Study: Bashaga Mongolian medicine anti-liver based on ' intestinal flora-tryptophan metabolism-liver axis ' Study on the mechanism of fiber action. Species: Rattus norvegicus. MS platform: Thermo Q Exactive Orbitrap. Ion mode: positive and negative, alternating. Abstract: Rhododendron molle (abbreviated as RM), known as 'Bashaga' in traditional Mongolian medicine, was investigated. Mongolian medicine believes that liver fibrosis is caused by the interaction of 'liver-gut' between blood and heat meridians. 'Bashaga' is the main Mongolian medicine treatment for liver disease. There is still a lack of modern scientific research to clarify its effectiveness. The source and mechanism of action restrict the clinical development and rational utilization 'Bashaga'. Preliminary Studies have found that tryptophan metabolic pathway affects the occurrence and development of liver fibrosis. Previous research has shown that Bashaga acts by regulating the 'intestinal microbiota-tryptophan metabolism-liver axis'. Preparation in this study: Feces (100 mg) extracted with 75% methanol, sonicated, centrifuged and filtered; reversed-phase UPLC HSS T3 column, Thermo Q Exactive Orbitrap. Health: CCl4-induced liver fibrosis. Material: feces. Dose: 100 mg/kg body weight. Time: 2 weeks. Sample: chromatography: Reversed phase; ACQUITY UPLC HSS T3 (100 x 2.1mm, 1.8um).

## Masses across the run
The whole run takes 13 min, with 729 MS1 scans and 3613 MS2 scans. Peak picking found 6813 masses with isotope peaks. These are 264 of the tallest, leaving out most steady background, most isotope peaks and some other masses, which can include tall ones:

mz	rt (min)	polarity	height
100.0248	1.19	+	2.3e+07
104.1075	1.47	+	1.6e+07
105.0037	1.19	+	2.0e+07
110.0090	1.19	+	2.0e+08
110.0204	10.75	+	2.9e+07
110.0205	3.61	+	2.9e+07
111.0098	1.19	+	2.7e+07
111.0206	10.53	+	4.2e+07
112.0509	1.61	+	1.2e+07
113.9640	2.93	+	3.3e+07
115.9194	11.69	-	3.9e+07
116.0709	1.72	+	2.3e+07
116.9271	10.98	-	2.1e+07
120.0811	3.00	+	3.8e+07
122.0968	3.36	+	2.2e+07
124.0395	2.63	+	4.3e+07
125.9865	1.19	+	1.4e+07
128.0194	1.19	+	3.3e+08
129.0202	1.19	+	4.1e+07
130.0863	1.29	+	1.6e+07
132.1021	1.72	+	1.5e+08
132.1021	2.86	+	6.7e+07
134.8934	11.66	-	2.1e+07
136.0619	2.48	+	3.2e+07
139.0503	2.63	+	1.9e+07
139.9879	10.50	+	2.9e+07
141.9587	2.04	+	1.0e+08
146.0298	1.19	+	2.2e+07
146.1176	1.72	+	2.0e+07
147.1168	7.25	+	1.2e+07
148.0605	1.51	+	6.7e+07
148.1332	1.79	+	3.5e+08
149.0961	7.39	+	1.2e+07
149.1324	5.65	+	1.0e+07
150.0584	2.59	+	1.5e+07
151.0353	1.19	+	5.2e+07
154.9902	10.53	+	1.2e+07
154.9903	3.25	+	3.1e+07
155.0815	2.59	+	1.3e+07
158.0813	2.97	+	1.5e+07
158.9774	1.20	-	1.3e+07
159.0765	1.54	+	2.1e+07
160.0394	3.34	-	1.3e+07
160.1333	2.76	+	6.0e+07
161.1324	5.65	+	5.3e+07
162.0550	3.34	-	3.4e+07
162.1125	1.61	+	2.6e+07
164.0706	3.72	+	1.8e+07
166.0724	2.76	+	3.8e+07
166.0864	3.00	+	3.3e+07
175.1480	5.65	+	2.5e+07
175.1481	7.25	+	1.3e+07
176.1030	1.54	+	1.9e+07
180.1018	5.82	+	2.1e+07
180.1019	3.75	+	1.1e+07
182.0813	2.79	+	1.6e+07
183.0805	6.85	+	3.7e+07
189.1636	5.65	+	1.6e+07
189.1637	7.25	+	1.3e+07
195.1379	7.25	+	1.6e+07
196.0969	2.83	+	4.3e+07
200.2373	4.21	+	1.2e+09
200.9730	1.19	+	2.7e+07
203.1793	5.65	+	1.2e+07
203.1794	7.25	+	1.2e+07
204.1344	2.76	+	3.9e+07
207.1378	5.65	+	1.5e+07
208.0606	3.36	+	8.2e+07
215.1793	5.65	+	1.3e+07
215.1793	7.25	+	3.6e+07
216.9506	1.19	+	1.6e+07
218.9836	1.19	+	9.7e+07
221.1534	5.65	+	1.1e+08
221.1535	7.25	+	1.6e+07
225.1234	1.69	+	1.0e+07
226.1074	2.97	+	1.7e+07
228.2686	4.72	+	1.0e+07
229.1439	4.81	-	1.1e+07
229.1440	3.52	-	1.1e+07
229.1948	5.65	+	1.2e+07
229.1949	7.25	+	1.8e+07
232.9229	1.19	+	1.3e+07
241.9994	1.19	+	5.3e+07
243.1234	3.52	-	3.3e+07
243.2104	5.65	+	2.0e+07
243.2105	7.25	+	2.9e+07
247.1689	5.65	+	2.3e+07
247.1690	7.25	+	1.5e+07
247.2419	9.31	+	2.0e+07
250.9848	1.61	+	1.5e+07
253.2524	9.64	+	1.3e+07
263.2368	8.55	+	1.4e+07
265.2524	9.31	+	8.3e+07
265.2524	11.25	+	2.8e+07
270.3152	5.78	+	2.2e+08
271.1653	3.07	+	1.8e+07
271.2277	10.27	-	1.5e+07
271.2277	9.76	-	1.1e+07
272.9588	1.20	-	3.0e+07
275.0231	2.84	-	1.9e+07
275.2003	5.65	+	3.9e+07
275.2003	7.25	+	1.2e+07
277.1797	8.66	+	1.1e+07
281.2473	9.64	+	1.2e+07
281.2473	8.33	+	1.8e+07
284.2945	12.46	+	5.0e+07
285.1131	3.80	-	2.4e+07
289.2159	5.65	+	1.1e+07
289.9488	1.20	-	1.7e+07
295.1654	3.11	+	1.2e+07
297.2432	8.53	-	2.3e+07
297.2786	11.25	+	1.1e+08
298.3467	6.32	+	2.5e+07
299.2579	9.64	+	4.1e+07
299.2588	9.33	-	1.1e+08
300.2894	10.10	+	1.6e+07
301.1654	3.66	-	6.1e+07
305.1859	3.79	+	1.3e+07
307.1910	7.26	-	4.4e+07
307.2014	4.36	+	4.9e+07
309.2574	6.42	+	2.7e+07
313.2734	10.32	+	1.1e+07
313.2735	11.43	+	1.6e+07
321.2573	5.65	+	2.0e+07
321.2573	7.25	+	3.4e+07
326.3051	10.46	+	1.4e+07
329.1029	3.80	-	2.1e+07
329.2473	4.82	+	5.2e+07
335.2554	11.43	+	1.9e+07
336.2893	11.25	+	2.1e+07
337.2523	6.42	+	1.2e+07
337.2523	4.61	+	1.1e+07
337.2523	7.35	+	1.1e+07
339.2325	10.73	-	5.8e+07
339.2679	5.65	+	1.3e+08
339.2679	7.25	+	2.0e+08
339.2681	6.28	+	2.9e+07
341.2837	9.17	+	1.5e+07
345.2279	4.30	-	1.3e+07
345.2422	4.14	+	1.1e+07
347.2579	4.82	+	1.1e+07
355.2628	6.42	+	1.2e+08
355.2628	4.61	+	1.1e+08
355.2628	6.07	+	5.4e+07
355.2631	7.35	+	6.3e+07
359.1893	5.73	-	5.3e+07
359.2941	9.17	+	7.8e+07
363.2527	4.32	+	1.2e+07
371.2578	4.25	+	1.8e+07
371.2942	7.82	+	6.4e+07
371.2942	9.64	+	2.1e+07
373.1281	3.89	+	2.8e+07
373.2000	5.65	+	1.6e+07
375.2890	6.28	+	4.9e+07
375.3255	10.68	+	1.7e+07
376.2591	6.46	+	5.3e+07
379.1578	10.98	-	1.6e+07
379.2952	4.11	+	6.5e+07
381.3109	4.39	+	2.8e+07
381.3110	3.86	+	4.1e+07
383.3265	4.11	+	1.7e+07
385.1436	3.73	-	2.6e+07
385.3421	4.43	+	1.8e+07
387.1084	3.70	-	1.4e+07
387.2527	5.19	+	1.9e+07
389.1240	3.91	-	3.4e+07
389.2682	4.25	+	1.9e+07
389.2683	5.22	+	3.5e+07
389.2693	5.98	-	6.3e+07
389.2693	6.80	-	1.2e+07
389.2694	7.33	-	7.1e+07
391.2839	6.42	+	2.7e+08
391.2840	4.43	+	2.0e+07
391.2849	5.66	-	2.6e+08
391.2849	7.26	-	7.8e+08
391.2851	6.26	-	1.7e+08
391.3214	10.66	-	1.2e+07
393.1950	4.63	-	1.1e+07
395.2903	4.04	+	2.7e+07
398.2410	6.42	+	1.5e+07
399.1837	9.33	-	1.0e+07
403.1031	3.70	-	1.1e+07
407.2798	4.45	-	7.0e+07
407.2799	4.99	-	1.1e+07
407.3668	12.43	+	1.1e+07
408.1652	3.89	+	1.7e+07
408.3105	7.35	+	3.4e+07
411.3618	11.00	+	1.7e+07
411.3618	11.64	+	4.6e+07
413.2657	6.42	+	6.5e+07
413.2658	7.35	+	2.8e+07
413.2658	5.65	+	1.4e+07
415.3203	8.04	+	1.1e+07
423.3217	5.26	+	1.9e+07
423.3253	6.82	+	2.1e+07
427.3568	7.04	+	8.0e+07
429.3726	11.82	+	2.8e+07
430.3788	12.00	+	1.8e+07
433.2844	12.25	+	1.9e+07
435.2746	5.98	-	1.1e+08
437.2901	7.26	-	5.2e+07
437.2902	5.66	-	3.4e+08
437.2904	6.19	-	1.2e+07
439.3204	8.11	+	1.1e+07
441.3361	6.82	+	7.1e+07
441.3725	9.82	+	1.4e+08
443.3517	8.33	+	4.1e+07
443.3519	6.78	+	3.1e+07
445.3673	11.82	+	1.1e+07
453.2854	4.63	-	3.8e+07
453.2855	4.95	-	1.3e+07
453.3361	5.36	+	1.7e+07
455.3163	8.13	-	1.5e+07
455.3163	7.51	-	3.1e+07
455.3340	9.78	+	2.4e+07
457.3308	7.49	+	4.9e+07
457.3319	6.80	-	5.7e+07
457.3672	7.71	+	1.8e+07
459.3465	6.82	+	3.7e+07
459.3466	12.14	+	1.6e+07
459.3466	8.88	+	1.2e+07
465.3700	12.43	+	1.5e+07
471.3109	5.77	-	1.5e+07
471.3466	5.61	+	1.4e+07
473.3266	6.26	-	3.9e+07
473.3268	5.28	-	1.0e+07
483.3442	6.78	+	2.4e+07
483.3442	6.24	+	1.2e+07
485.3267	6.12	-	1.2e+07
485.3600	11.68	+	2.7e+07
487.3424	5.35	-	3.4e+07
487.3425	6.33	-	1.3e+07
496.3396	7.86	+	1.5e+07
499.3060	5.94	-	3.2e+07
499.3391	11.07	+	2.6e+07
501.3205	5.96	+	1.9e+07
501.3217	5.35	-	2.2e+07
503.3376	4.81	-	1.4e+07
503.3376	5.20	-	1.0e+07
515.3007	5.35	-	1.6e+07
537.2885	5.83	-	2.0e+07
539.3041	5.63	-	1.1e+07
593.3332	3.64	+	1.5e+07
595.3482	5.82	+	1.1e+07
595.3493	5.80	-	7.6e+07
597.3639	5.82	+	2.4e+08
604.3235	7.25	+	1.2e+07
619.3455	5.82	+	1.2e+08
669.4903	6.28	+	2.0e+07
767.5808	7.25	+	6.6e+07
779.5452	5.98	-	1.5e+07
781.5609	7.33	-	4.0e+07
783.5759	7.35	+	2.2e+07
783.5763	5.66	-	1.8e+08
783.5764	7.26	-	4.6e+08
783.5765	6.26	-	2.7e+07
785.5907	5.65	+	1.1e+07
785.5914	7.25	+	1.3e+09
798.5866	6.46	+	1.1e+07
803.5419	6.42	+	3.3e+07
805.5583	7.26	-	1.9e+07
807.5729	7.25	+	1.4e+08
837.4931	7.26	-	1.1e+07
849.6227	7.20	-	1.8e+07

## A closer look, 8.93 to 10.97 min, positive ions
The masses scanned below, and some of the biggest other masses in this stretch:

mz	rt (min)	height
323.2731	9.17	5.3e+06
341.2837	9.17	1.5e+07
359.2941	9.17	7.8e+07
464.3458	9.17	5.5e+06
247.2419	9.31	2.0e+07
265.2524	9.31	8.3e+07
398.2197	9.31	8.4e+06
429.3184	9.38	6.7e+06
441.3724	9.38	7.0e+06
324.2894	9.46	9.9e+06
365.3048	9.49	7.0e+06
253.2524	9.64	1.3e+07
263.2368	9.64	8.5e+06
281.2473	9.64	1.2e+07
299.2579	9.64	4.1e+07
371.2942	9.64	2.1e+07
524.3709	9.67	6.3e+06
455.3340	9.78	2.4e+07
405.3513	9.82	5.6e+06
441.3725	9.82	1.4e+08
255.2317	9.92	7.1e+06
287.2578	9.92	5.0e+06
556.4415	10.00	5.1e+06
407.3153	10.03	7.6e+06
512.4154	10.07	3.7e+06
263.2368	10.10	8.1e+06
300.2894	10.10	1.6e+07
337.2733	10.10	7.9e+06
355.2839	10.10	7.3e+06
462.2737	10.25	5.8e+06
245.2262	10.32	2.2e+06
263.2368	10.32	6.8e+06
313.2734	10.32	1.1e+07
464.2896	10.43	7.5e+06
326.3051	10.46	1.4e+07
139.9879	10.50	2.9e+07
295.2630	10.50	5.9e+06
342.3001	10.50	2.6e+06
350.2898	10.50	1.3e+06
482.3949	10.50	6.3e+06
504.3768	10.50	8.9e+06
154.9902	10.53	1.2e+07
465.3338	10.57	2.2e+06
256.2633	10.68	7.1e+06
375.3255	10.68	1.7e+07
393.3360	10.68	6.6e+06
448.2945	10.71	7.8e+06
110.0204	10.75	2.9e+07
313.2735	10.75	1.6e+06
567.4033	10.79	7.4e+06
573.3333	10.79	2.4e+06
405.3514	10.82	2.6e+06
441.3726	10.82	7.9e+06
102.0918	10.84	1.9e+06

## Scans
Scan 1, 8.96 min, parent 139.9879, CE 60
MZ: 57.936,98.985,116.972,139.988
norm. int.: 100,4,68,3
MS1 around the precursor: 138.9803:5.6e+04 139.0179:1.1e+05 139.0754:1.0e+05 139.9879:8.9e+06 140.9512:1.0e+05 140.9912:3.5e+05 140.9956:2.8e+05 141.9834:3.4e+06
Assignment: Likely inorganic or metal-containing ion.

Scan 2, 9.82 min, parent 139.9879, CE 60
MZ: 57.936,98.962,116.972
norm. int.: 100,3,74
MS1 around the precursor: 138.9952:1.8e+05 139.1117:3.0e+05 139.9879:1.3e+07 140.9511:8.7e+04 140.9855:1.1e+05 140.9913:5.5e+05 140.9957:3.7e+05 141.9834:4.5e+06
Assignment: Likely inorganic or metal-containing ion.

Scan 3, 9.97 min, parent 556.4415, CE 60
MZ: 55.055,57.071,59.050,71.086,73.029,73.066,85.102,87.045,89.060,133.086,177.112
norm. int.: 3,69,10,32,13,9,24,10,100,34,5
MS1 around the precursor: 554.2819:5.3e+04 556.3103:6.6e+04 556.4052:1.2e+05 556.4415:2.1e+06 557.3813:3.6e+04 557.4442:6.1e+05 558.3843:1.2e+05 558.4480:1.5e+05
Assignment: [M+NH4]+ of C28H58O9; probably Octaethylene glycol monododecyl ether, CCCCCCCCCCCCOCCOCCOCCOCCOCCOCCOCCOCCO or a near isomer.
Peaks: m/z 177.112 C8H17O4+ | m/z 133.086 C6H13O3+ | m/z 89.060 C4H9O2+ | m/z 87.045 C4H7O2+ | m/z 85.102 C6H13+ | m/z 73.066 C4H9O+ | m/z 73.029 C3H5O2+ | m/z 71.086 C5H11+ | m/z 59.050 C3H7O+ | m/z 57.071 C4H9+

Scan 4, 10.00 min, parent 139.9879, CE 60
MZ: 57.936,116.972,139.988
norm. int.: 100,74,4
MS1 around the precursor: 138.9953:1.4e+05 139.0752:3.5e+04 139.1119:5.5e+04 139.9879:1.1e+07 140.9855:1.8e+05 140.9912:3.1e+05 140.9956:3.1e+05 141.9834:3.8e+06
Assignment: Likely inorganic or metal-containing ion.

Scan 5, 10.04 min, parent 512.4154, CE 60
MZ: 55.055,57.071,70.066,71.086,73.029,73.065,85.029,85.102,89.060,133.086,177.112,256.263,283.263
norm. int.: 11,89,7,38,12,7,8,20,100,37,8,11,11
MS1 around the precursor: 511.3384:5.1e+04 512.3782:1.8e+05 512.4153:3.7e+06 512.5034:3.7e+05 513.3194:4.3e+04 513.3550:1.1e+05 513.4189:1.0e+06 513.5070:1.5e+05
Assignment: [M+NH4]+ of C26H54O8; a weak lead is Dodecylheptaglycol, CCCCCCCCCCCCOCCOCCOCCOCCOCCOCCOCCO or something close to it.
Peaks: m/z 177.112 C8H17O4+ | m/z 133.086 C6H13O3+ | m/z 89.060 C4H9O2+ | m/z 85.102 C6H13+ | m/z 85.029 C4H5O2+ | m/z 73.065 C4H9O+ | m/z 73.029 C3H5O2+ | m/z 71.086 C5H11+ | m/z 57.071 C4H9+ | m/z 55.055 C4H7+

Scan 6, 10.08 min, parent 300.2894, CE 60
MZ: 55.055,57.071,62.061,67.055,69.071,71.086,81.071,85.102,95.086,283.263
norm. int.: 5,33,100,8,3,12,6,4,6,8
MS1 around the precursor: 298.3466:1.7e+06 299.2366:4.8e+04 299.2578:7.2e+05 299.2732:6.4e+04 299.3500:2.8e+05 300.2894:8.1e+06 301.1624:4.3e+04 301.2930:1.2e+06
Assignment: [M+H]+ of C18H37NO2; probably Palmitoylethanolamide, CCCCCCCCCCCCCCCC(=O)NCCO or a near isomer. Class: Organonitrogen compounds.
Peaks: m/z 95.086 C7H11+ | m/z 81.071 C6H9+ | m/z 71.086 C5H11+ | m/z 67.055 C5H7+ | m/z 62.061 C2H8NO+ | m/z 57.071 C4H9+ | m/z 55.055 C4H7+

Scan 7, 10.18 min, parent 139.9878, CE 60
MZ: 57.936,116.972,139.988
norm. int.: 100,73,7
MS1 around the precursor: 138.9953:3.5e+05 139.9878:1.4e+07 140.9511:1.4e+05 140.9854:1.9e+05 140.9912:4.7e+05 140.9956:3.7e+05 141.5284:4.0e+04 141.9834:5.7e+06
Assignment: Likely inorganic or metal-containing ion.

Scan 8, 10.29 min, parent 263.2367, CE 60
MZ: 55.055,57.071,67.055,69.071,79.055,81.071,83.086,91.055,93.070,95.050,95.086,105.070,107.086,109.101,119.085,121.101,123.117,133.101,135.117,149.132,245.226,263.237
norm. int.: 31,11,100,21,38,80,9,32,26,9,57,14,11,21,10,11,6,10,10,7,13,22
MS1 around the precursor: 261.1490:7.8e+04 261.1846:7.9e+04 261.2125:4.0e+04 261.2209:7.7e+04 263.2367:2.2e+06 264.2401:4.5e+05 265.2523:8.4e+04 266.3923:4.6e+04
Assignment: Ion formula C18H31O+; adduct and structure open.
Peaks: m/z 263.237 C18H31O+ (precursor) | m/z 149.132 C11H17+ | m/z 135.117 C10H15+ | m/z 133.101 C10H13+ | m/z 123.117 C9H15+ | m/z 121.101 C9H13+ | m/z 119.085 C9H11+ | m/z 109.101 C8H13+ | m/z 107.086 C8H11+ | m/z 105.070 C8H9+ | m/z 95.086 C7H11+ | m/z 95.050 C6H7O+ | m/z 93.070 C7H9+ | m/z 91.055 C7H7+ | m/z 83.086 C6H11+ | m/z 81.071 C6H9+ | m/z 79.055 C6H7+ | m/z 69.071 C5H9+ | m/z 67.055 C5H7+ | m/z 57.071 C4H9+ | m/z 55.055 C4H7+

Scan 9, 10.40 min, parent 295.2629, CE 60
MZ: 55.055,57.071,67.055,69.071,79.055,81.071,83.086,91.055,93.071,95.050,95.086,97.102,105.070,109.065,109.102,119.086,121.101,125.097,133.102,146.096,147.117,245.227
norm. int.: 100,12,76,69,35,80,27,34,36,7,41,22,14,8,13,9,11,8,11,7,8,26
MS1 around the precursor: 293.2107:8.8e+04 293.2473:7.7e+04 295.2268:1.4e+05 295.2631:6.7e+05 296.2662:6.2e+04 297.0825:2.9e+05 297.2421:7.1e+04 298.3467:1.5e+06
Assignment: Tentatively the lipid FA 18:1;O methyl ester (C19H36O3, [M+H-H2O]+).
Peaks: m/z 245.227 C18H29+ | m/z 147.117 C11H15+ | m/z 133.102 C10H13+ | m/z 125.097 C8H13O+ | m/z 121.101 C9H13+ | m/z 119.086 C9H11+ | m/z 109.102 C8H13+ | m/z 109.065 C7H9O+ | m/z 105.070 C8H9+ | m/z 97.102 C7H13+ | m/z 95.086 C7H11+ | m/z 95.050 C6H7O+ | m/z 93.071 C7H9+ | m/z 91.055 C7H7+ | m/z 83.086 C6H11+ | m/z 81.071 C6H9+ | m/z 79.055 C6H7+ | m/z 69.071 C5H9+ | m/z 67.055 C5H7+ | m/z 57.071 C4H9+ | m/z 55.055 C4H7+

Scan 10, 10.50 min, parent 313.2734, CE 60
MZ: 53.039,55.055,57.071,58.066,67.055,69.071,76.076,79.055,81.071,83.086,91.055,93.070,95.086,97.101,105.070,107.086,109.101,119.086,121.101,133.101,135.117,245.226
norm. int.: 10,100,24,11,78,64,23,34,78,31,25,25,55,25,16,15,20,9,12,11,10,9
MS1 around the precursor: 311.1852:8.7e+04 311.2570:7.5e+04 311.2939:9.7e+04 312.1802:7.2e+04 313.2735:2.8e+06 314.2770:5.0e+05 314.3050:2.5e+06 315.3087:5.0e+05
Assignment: Tentatively the lipid FA 18:1;O methyl ester (C19H36O3, [M+H]+).
Peaks: m/z 135.117 C10H15+ | m/z 133.101 C10H13+ | m/z 121.101 C9H13+ | m/z 119.086 C9H11+ | m/z 109.101 C8H13+ | m/z 107.086 C8H11+ | m/z 105.070 C8H9+ | m/z 97.101 C7H13+ | m/z 95.086 C7H11+ | m/z 93.070 C7H9+ | m/z 91.055 C7H7+ | m/z 83.086 C6H11+ | m/z 81.071 C6H9+ | m/z 79.055 C6H7+ | m/z 69.071 C5H9+ | m/z 67.055 C5H7+ | m/z 57.071 C4H9+ | m/z 55.055 C4H7+ | m/z 53.039 C4H5+

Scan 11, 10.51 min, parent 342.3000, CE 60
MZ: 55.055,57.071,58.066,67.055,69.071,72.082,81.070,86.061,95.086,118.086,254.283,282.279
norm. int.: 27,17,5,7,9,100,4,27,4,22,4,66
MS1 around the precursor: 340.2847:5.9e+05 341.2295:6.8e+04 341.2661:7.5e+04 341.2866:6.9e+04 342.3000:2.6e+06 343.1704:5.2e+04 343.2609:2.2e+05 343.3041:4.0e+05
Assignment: Ion C20H40NO3+, likely [M+H]+ of C20H39NO3; structure open. Class: Carboxylic acids and derivatives.
Peaks: m/z 118.086 C5H12NO2+ | m/z 95.086 C7H11+ | m/z 86.061 C4H8NO+ | m/z 72.082 C4H10N+ | m/z 69.071 C5H9+ | m/z 67.055 C5H7+ | m/z 58.066 C3H8N+ | m/z 57.071 C4H9+ | m/z 55.055 C4H7+

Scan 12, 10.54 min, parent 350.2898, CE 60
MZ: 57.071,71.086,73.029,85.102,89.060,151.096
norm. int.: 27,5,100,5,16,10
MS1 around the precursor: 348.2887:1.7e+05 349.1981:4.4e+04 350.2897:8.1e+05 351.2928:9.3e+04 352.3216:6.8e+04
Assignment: Ion C18H40NO5+, likely [M+NH4]+ of C18H36O5; structure open.
Peaks: m/z 151.096 C6H15O4+ | m/z 85.102 C6H13+ | m/z 73.029 C3H5O2+ | m/z 71.086 C5H11+ | m/z 57.071 C4H9+
Possible structures for C18H36O5 [M+NH4]+ (probability): CCCCCCCCCCCOCCOCCOCCOC=O (in silico) (19%) | something else (81%)

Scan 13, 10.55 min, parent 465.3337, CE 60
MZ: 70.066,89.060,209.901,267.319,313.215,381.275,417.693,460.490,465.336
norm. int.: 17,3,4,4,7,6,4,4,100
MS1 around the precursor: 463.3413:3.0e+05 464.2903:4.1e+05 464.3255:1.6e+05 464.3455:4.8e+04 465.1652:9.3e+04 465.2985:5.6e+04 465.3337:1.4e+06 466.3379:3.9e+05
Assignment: Fragments with one fitting formula: 89.060 C4H9O2+, 70.066 C4H8N+. Commonly read as 89.060 (polyethylene glycol unit), 70.066 (proline immonium), though other structures fit.

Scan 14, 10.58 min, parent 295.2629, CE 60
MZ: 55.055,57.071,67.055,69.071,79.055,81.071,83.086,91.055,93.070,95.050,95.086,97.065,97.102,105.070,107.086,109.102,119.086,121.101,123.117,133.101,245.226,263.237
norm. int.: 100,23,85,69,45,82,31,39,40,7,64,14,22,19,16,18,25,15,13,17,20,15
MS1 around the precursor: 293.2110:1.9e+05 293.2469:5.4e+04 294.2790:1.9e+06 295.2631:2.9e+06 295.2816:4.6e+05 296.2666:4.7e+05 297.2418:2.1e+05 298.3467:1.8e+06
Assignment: Tentatively the lipid FA 18:1;O methyl ester (C19H36O3, [M+H-H2O]+).
Peaks: m/z 263.237 C18H31O+ (CH4O lost) | m/z 133.101 C10H13+ | m/z 123.117 C9H15+ | m/z 121.101 C9H13+ | m/z 119.086 C9H11+ | m/z 109.102 C8H13+ | m/z 107.086 C8H11+ | m/z 105.070 C8H9+ | m/z 97.102 C7H13+ | m/z 97.065 C6H9O+ | m/z 95.086 C7H11+ | m/z 95.050 C6H7O+ | m/z 93.070 C7H9+ | m/z 91.055 C7H7+ | m/z 83.086 C6H11+ | m/z 81.071 C6H9+ | m/z 79.055 C6H7+ | m/z 69.071 C5H9+ | m/z 67.055 C5H7+ | m/z 57.071 C4H9+ | m/z 55.055 C4H7+

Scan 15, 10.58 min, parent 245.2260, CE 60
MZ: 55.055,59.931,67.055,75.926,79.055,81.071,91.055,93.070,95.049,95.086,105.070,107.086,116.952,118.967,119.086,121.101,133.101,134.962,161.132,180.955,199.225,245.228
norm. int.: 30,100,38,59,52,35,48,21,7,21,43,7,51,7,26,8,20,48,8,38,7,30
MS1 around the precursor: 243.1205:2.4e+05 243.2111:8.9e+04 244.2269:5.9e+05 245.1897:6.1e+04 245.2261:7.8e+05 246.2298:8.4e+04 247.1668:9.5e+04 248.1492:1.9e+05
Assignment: Best ion formula, uncertain: C18H29+.
Peaks: m/z 245.228 C18H29+ (precursor) | m/z 133.101 C10H13+ | m/z 121.101 C9H13+ | m/z 119.086 C9H11+ | m/z 107.086 C8H11+ | m/z 105.070 C8H9+ | m/z 95.086 C7H11+ | m/z 93.070 C7H9+ | m/z 91.055 C7H7+ | m/z 81.071 C6H9+ | m/z 79.055 C6H7+ | m/z 67.055 C5H7+ | m/z 55.055 C4H7+

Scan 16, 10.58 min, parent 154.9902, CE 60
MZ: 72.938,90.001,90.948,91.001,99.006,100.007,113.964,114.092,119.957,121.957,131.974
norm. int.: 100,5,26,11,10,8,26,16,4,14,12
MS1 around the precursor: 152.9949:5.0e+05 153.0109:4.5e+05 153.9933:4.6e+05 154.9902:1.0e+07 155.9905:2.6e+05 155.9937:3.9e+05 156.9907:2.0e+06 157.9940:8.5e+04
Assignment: Likely inorganic or metal-containing ion.

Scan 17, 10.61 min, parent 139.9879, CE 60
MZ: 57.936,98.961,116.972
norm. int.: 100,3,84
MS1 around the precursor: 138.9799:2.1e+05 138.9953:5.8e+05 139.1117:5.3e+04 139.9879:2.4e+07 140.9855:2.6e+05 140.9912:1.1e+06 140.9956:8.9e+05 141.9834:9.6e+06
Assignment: Likely inorganic or metal-containing ion.

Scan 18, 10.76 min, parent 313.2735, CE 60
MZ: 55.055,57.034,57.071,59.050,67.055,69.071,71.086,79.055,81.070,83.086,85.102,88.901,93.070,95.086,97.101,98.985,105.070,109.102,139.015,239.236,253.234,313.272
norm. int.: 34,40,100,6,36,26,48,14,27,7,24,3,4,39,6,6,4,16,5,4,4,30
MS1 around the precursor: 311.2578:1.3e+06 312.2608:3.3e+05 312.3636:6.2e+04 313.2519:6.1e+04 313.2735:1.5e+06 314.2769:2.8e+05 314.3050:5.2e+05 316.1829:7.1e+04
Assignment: Likely the lipid MG 16:0 (C19H38O4, [M+H-H2O]+).
Peaks: m/z 313.272 C19H37O3+ (precursor) | m/z 109.102 C8H13+ | m/z 105.070 C8H9+ | m/z 97.101 C7H13+ | m/z 95.086 C7H11+ | m/z 85.102 C6H13+ | m/z 83.086 C6H11+ | m/z 81.070 C6H9+ | m/z 79.055 C6H7+ | m/z 71.086 C5H11+ | m/z 69.071 C5H9+ | m/z 67.055 C5H7+ | m/z 59.050 C3H7O+ | m/z 57.071 C4H9+ | m/z 57.034 C3H5O+ | m/z 55.055 C4H7+

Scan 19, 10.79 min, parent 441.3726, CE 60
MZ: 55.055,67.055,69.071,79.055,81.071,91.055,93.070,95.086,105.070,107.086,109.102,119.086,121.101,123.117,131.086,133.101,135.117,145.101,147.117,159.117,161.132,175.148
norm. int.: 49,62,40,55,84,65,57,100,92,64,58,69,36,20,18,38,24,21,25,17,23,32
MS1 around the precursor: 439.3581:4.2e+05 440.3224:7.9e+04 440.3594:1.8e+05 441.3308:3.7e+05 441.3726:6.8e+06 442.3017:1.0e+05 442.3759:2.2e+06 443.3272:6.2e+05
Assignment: Ion C30H49O2+, likely [M+H]+ of C30H48O2; structure open.
Peaks: m/z 175.148 C13H19+ | m/z 161.132 C12H17+ | m/z 159.117 C12H15+ | m/z 147.117 C11H15+ | m/z 145.101 C11H13+ | m/z 135.117 C10H15+ | m/z 133.101 C10H13+ | m/z 131.086 C10H11+ | m/z 123.117 C9H15+ | m/z 121.101 C9H13+ | m/z 119.086 C9H11+ | m/z 109.102 C8H13+ | m/z 107.086 C8H11+ | m/z 105.070 C8H9+ | m/z 95.086 C7H11+ | m/z 93.070 C7H9+ | m/z 91.055 C7H7+ | m/z 81.071 C6H9+ | m/z 79.055 C6H7+ | m/z 69.071 C5H9+ | m/z 67.055 C5H7+ | m/z 55.055 C4H7+
Possible structures for C30H48O2 [M+H]+ (probability): Soyaspongenol C, CC1(C)C=CC2(C)CCC3(C)C(=CCC4C5(C)CCC(O)C(C)(CO)C5CCC43C)C2C1 (8%) | betulone, C=C(C)C1CCC2(CO)CCC3(C)C(CCC4C5(C)CCC(=O)C(C)(C)C5CCC43C)C12 (8%) | allobetulone, CC1(C)CCC23CCC4(C)C(CCC5C6(C)CCC(=O)C(C)(C)C6CCC54C)C2C1OC3 (6%) | something else (78%)

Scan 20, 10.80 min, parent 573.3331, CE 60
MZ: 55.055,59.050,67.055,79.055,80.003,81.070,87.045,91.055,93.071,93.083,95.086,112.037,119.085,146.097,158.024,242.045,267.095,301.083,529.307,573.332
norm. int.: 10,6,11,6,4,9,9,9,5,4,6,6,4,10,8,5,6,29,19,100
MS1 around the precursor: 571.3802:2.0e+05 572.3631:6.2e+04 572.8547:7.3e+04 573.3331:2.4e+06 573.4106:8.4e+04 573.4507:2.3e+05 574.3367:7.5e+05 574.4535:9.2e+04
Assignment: Fragments with one fitting formula: 95.086 C7H11+, 91.055 C7H7+, 87.045 C4H7O2+, 81.070 C6H9+, 79.055 C6H7+, 67.055 C5H7+. Commonly read as 91.055 (benzyl or tropylium), though other structures fit.

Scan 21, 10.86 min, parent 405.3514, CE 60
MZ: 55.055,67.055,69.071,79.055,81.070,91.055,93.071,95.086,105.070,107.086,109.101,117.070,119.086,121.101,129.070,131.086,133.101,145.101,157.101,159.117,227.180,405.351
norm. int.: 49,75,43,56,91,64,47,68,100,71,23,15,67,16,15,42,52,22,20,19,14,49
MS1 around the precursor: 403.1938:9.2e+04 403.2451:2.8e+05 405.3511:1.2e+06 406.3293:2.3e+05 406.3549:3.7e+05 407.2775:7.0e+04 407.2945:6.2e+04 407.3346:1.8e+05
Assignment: Elutes with scan 19, and the two masses fit one molecule, C30H48O2, as [M+H]+ there and [M+H-2H2O]+ here. So this ion is probably C30H45+.
Peaks: m/z 405.351 C30H45+ (precursor) | m/z 227.180 C17H23+ | m/z 159.117 C12H15+ | m/z 157.101 C12H13+ | m/z 145.101 C11H13+ | m/z 133.101 C10H13+ | m/z 131.086 C10H11+ | m/z 129.070 C10H9+ | m/z 121.101 C9H13+ | m/z 119.086 C9H11+ | m/z 117.070 C9H9+ | m/z 109.101 C8H13+ | m/z 107.086 C8H11+ | m/z 105.070 C8H9+ | m/z 95.086 C7H11+ | m/z 93.071 C7H9+ | m/z 91.055 C7H7+ | m/z 81.070 C6H9+ | m/z 79.055 C6H7+ | m/z 69.071 C5H9+ | m/z 67.055 C5H7+ | m/z 55.055 C4H7+

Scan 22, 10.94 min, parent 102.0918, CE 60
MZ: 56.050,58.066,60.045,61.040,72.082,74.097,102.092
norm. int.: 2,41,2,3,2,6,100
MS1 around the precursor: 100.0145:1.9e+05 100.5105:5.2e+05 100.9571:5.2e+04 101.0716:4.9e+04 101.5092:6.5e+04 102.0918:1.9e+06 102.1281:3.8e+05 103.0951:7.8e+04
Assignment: Losses from the precursor: CO to 74.097. Fragments with one fitting formula: 74.097 C4H12N+.

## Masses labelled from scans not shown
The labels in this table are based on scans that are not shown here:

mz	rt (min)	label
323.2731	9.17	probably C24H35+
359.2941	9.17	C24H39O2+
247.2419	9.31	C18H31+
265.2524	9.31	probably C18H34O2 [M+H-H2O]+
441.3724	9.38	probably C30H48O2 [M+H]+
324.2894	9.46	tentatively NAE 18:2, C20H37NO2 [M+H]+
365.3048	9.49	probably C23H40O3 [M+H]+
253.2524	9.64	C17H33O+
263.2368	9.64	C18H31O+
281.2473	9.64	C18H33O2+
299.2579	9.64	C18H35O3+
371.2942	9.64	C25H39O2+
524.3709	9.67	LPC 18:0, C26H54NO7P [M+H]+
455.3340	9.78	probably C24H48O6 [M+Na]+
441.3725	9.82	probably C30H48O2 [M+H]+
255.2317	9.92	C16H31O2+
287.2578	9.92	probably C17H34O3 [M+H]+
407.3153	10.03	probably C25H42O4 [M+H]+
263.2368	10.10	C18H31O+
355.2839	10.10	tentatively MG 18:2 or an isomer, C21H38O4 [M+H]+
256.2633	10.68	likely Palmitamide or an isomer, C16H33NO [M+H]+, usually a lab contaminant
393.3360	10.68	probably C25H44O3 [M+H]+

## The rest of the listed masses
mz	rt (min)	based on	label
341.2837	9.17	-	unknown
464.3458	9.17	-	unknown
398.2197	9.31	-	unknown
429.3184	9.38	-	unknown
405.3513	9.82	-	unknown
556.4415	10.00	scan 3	likely Octaethylene glycol monododecyl ether or an isomer, C28H58O9 [M+NH4]+, usually a lab contaminant
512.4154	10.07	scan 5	tentatively Dodecylheptaglycol or an isomer, C26H54O8 [M+NH4]+, usually a lab contaminant
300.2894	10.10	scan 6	likely Palmitoylethanolamide or an isomer, C18H37NO2 [M+H]+
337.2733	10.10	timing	probably [M+H-H2O]+ of the molecule that gives 355.2839 (tentatively MG 18:2 or an isomer)
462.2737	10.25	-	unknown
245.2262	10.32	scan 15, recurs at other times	tentatively C18H29+ (perhaps background, or a peak's tail)
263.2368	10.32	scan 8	C18H31O+
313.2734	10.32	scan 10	tentatively FA 18:1;O methyl ester, C19H36O3 [M+H]+
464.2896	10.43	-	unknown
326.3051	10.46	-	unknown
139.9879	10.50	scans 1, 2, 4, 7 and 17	probably an inorganic or metal-containing ion
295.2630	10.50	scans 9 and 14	tentatively FA 18:1;O methyl ester, C19H36O3 [M+H-H2O]+
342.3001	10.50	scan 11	probably C20H39NO3 [M+H]+
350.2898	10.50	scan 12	probably C18H36O5 [M+NH4]+
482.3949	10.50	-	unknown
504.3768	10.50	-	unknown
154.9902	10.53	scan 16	probably an inorganic or metal-containing ion
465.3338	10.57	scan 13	unknown
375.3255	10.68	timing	probably [M+H-H2O]+ of the molecule that gives 393.3360 (C25H44O3)
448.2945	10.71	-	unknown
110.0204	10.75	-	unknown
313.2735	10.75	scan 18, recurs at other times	likely MG 16:0, C19H38O4 [M+H-H2O]+ (perhaps background, or a peak's tail)
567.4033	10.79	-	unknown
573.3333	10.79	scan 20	unknown
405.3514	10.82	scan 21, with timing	probably [M+H-2H2O]+ of the molecule that gives 441.3726 (C30H48O2)
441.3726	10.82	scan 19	probably C30H48O2 [M+H]+
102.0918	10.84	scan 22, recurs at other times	unknown (perhaps background, or a peak's tail)

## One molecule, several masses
- At 10.10 min, 2 masses probably come from one molecule, tentatively MG 18:2 or an isomer (C21H38O4): 355.2839 [M+H]+ and 337.2733 [M+H-H2O]+.
- At 10.68 min, 2 masses probably come from one molecule, C25H44O3: 393.3360 [M+H]+ and 375.3255 [M+H-H2O]+.
- At 10.82 min, 2 masses probably come from one molecule, C30H48O2: 441.3726 [M+H]+ and 405.3514 [M+H-2H2O]+.